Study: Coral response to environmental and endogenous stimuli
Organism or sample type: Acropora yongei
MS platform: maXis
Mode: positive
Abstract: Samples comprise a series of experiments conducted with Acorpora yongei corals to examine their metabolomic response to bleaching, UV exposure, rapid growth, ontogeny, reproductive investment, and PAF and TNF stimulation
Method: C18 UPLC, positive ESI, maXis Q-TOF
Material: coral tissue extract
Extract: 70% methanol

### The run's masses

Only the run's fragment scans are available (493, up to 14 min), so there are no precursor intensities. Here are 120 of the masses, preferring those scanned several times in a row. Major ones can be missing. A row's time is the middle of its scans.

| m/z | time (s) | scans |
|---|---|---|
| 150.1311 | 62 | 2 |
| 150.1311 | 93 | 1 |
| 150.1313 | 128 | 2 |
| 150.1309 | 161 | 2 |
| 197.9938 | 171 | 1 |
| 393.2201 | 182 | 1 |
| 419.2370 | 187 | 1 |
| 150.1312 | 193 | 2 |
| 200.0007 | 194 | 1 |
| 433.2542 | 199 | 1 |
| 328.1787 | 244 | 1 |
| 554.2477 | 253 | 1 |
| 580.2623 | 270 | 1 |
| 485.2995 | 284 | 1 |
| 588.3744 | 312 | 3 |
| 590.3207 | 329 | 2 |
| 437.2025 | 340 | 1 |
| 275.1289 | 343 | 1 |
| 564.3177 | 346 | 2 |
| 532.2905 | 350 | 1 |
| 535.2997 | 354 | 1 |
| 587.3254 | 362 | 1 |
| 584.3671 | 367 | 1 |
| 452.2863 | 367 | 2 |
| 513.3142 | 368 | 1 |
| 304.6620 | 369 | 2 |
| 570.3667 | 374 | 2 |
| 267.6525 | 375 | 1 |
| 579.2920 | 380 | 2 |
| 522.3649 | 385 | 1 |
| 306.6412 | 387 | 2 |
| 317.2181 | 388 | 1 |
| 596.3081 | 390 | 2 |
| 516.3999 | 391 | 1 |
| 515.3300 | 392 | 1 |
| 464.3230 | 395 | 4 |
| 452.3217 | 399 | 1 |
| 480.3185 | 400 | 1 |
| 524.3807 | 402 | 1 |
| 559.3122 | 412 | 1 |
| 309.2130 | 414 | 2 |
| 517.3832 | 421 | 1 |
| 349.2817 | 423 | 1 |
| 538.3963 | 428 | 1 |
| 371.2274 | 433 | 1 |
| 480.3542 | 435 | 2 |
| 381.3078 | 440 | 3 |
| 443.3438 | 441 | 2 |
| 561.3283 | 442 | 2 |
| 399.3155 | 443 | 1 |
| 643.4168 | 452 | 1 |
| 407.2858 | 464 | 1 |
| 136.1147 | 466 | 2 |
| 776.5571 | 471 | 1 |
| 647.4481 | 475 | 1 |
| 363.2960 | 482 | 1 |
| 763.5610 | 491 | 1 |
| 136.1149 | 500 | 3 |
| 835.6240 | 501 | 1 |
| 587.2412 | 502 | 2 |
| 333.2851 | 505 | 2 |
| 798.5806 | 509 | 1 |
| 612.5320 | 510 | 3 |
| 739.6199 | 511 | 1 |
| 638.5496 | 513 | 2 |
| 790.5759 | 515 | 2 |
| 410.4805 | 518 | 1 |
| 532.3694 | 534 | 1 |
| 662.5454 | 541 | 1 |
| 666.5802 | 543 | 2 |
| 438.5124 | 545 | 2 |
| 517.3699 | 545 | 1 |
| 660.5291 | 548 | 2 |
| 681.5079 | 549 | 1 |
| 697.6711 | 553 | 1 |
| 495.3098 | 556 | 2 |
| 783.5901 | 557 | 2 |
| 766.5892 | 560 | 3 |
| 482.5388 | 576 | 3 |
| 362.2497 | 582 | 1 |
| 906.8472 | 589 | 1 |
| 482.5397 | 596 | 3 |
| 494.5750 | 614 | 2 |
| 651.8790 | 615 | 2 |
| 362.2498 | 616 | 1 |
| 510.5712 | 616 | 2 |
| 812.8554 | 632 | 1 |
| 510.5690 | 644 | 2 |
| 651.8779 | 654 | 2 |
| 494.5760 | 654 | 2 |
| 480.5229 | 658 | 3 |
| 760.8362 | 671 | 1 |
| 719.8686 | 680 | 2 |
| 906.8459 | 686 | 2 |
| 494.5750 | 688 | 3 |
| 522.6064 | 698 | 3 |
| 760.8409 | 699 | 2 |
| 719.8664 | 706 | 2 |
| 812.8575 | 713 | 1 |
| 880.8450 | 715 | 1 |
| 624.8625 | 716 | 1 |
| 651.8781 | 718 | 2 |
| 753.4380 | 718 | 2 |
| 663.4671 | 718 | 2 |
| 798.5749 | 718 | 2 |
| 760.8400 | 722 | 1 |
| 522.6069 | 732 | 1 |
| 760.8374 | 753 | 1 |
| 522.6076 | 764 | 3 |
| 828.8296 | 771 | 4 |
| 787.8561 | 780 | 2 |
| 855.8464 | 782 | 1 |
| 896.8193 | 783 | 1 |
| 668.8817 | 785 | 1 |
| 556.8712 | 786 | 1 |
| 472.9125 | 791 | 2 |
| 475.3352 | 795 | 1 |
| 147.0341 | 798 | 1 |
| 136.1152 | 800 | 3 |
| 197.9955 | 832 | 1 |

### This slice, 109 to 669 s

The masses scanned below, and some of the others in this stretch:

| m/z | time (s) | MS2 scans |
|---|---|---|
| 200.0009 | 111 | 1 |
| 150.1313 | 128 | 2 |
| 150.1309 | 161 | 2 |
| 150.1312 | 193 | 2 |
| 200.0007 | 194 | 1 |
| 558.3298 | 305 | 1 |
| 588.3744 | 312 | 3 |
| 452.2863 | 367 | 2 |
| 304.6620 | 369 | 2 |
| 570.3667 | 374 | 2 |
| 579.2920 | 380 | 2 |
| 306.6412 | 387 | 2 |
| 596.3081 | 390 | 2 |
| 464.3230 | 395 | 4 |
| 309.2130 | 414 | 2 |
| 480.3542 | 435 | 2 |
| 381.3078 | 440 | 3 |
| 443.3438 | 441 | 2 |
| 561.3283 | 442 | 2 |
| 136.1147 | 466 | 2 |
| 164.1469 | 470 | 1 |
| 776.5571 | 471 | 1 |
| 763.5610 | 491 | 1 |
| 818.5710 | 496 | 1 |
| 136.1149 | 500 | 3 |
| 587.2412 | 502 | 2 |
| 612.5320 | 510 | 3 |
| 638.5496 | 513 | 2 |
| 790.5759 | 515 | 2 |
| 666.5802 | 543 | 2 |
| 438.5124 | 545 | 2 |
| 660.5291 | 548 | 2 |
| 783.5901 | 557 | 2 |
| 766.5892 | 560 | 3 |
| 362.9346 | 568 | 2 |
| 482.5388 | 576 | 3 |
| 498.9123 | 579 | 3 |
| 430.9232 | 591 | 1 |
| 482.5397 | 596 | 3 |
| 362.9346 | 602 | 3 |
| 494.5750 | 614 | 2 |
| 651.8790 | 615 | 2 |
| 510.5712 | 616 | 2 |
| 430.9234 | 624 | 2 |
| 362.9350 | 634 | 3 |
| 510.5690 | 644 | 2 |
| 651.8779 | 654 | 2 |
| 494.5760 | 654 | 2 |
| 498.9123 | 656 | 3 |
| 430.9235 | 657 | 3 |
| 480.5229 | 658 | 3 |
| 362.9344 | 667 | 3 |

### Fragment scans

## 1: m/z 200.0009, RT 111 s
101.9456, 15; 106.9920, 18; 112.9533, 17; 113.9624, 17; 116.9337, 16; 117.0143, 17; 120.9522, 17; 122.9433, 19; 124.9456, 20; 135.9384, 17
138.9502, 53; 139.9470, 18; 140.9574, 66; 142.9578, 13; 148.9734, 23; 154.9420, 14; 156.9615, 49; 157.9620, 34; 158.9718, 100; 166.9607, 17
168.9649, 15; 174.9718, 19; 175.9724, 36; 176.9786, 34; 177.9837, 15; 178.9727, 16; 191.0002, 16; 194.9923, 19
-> Reads as inorganic or metal-containing ion. This scan alone may not settle the call. (p = 0.75)

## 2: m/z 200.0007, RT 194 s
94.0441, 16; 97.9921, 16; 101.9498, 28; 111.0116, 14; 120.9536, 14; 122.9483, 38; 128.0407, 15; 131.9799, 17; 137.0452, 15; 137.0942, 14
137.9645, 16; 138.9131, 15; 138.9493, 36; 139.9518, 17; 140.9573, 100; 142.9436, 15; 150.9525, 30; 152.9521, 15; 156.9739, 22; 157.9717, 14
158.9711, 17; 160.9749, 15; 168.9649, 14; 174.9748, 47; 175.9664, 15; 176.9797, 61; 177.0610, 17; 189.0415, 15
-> Reads as inorganic or metal-containing ion. This scan alone may not settle the call. (p = 0.75)

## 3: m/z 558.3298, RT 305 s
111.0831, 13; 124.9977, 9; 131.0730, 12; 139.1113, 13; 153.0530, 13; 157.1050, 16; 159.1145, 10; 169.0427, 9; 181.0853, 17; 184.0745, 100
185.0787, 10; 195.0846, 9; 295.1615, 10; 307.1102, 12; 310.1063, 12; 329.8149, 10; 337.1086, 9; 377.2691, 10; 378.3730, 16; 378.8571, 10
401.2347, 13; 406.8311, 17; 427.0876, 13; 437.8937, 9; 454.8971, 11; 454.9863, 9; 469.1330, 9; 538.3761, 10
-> [M]+ of C27H49N3O7P; a weak lead is CCCCCCCCCCCCCCCC(=O)Nc1cc([N+](=O)[O-])ccc1OP(=O)(O)OCC[N+](C)(C)C or something close to it. This scan alone may not settle the call. (p = 0.63)

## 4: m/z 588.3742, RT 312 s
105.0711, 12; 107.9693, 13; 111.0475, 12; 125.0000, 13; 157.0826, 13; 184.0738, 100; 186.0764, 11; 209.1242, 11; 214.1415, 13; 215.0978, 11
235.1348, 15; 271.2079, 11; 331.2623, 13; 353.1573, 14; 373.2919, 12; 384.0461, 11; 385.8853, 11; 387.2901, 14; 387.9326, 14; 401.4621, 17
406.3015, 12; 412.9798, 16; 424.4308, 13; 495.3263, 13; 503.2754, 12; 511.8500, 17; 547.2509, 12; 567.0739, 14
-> A weak lead: PC 22:3, C30H54NO8P, [M+H]+. This scan alone may not settle the call. (p = 0.65)

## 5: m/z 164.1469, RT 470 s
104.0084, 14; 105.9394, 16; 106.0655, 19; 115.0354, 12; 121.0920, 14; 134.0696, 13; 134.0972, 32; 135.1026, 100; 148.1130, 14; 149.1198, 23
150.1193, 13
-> Likely formula C11H17N ([M+H]+, ion C11H18N+). (p = 0.83)

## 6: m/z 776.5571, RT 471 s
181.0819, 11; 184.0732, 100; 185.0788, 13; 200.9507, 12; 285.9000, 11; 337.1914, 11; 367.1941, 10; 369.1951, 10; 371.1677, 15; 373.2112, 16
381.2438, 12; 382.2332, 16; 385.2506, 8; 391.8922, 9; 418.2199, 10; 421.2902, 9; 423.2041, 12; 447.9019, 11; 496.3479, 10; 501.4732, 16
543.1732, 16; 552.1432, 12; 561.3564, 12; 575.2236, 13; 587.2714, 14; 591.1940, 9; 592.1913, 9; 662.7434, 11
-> Best ion formula, uncertain: C45H79NO7P+.

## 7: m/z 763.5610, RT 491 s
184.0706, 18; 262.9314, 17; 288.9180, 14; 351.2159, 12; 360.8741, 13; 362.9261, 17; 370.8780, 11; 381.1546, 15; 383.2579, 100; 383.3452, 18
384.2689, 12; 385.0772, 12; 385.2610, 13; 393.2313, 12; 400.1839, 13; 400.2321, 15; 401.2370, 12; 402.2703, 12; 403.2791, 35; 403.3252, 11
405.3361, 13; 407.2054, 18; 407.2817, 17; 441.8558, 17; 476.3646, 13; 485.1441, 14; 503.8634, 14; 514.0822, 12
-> A weak lead: PC 32:2;O, C40H76NO9P, [M+NH4]+. (p = 0.58)

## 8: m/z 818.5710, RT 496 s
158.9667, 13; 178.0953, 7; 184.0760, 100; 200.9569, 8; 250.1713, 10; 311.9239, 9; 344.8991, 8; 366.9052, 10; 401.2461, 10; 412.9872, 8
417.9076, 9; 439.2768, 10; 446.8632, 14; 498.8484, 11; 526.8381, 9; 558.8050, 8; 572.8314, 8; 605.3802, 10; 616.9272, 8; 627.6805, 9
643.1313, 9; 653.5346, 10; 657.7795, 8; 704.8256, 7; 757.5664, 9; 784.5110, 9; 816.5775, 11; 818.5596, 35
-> Best ion formula, uncertain: C47H81NO8P+. (p = 0.58)

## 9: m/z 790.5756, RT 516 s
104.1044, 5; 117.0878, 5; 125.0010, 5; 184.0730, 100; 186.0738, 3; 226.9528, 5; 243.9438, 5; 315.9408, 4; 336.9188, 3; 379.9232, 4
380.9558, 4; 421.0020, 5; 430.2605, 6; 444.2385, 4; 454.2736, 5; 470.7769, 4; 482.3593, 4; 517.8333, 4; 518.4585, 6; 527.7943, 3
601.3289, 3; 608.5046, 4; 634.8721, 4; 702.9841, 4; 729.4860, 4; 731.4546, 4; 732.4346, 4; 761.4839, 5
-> Best ion formula, uncertain: C46H81NO7P+. (p = 0.58)

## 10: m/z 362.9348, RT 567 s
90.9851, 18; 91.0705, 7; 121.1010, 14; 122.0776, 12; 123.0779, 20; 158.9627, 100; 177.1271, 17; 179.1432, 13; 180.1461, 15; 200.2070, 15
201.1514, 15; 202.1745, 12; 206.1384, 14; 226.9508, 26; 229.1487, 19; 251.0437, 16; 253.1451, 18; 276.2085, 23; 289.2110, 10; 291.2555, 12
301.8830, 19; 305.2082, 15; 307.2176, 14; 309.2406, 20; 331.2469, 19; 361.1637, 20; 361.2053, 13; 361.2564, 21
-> Reads as inorganic or metal-containing ion. This scan alone may not settle the call. (p = 0.74)

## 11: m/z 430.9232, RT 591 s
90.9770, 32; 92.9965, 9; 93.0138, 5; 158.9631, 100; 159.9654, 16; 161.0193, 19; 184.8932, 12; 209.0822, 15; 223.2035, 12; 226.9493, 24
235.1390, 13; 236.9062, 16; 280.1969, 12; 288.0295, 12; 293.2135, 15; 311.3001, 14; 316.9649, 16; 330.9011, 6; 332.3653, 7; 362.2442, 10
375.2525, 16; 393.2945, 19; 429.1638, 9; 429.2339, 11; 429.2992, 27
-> Reads as inorganic or metal-containing ion. This scan alone may not settle the call. (p = 0.74)

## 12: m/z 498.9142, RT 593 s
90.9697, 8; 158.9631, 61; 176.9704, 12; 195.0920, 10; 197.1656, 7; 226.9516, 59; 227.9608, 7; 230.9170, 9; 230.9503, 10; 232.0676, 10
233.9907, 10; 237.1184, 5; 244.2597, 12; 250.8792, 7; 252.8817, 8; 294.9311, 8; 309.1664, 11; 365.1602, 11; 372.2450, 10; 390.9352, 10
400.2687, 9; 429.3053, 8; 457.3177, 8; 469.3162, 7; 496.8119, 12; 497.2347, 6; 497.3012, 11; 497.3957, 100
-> Reads as inorganic or metal-containing ion. This scan alone may not settle the call. (p = 0.76)

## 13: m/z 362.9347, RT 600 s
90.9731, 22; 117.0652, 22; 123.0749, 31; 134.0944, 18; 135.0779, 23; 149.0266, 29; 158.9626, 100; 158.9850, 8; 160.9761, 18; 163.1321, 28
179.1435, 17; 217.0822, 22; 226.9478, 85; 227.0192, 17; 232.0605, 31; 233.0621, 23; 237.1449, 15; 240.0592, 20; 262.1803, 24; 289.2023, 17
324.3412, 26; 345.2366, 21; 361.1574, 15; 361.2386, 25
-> Reads as inorganic or metal-containing ion. This scan alone may not settle the call. (p = 0.72)

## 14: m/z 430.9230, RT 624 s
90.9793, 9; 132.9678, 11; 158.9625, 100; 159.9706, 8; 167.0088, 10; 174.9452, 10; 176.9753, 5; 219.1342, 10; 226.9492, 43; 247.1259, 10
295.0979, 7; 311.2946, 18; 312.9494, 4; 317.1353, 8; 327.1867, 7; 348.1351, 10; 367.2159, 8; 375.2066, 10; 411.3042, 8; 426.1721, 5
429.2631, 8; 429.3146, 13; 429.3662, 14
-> Reads as inorganic or metal-containing ion. (p = 0.80)

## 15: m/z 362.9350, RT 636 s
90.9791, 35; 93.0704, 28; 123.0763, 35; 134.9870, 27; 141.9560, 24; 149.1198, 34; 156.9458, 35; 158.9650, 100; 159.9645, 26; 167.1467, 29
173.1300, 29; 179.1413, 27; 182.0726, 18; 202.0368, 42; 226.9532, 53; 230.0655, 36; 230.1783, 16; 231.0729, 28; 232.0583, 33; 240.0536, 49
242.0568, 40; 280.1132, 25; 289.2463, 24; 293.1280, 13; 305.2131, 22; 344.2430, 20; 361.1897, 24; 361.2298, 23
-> Reads as inorganic or metal-containing ion. This scan alone may not settle the call. (p = 0.74)

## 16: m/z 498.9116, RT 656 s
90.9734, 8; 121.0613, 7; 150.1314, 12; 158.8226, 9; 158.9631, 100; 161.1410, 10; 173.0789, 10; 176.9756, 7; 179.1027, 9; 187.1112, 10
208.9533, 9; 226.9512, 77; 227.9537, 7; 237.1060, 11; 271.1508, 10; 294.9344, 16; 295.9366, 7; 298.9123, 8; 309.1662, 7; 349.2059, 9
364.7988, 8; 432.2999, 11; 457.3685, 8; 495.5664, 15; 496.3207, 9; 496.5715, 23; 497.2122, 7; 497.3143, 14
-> Reads as inorganic or metal-containing ion. This scan alone may not settle the call. (p = 0.78)

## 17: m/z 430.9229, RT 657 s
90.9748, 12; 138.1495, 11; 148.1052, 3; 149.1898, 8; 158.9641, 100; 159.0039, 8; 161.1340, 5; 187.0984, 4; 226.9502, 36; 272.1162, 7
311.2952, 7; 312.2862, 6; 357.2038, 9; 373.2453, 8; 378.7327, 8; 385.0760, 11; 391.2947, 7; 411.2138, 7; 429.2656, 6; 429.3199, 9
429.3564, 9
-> Reads as inorganic or metal-containing ion. (p = 0.80)

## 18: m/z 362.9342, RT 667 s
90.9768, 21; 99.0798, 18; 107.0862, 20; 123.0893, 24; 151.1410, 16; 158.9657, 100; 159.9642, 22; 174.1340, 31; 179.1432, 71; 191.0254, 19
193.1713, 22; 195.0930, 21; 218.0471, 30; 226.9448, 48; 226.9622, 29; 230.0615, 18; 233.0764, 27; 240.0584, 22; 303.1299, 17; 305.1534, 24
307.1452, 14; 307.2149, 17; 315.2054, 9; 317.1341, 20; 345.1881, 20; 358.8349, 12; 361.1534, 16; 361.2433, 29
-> Reads as inorganic or metal-containing ion. This scan alone may not settle the call. (p = 0.72)

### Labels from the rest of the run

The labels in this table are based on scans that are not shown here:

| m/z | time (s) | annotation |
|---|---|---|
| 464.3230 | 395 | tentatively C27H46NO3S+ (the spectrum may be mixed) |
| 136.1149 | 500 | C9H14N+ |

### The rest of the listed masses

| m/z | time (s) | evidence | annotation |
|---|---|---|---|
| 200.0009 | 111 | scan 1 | probably an inorganic or metal-containing ion |
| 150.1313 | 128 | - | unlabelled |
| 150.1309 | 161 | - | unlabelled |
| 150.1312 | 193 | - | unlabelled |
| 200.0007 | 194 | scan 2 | probably an inorganic or metal-containing ion |
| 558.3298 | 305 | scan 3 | tentatively CCCCCCCCCCCCCCCC(=O)Nc1cc([N+](=O)[O-])ccc1OP(=O)(O)OCC[N+](C)(C)C or an isomer, C27H49N3O7P [M]+ |
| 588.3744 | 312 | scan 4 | tentatively PC 22:3, C30H54NO8P [M+H]+ |
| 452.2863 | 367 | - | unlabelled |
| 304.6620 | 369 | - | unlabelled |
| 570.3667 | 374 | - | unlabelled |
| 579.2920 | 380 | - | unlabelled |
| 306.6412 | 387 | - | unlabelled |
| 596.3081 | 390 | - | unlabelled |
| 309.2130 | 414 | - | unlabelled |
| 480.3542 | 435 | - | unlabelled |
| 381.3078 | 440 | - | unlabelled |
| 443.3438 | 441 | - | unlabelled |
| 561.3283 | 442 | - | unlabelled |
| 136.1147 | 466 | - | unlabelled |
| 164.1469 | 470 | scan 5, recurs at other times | probably C11H17N [M+H]+ (perhaps background, or a peak's tail) |
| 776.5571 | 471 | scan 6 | tentatively C45H79NO7P+ |
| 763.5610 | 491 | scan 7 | tentatively PC 32:2;O, C40H76NO9P [M+NH4]+ |
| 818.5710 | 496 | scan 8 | tentatively C47H81NO8P+ |
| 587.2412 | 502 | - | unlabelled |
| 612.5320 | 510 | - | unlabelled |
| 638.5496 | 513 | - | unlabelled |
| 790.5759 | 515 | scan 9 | tentatively C46H81NO7P+ |
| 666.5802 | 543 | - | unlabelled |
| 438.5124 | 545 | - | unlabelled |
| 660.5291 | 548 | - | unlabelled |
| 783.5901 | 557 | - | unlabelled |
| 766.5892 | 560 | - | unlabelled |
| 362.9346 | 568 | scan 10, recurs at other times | probably an inorganic or metal-containing ion (perhaps background, or a peak's tail) |
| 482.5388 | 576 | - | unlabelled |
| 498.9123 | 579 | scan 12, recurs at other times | probably an inorganic or metal-containing ion (perhaps background, or a peak's tail) |
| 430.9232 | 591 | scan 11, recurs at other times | probably an inorganic or metal-containing ion (perhaps background, or a peak's tail) |
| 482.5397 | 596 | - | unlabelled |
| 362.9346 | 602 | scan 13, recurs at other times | probably an inorganic or metal-containing ion (perhaps background, or a peak's tail) |
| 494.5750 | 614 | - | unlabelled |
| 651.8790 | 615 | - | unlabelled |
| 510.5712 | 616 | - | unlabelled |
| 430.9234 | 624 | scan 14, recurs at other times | probably an inorganic or metal-containing ion (perhaps background, or a peak's tail) |
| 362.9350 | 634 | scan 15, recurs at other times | probably an inorganic or metal-containing ion (perhaps background, or a peak's tail) |
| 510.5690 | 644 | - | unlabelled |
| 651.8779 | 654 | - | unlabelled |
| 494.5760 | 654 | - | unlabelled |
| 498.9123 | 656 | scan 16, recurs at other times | probably an inorganic or metal-containing ion (perhaps background, or a peak's tail) |
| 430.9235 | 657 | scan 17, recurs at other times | probably an inorganic or metal-containing ion (perhaps background, or a peak's tail) |
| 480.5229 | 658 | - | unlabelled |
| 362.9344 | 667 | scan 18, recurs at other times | probably an inorganic or metal-containing ion (perhaps background, or a peak's tail) |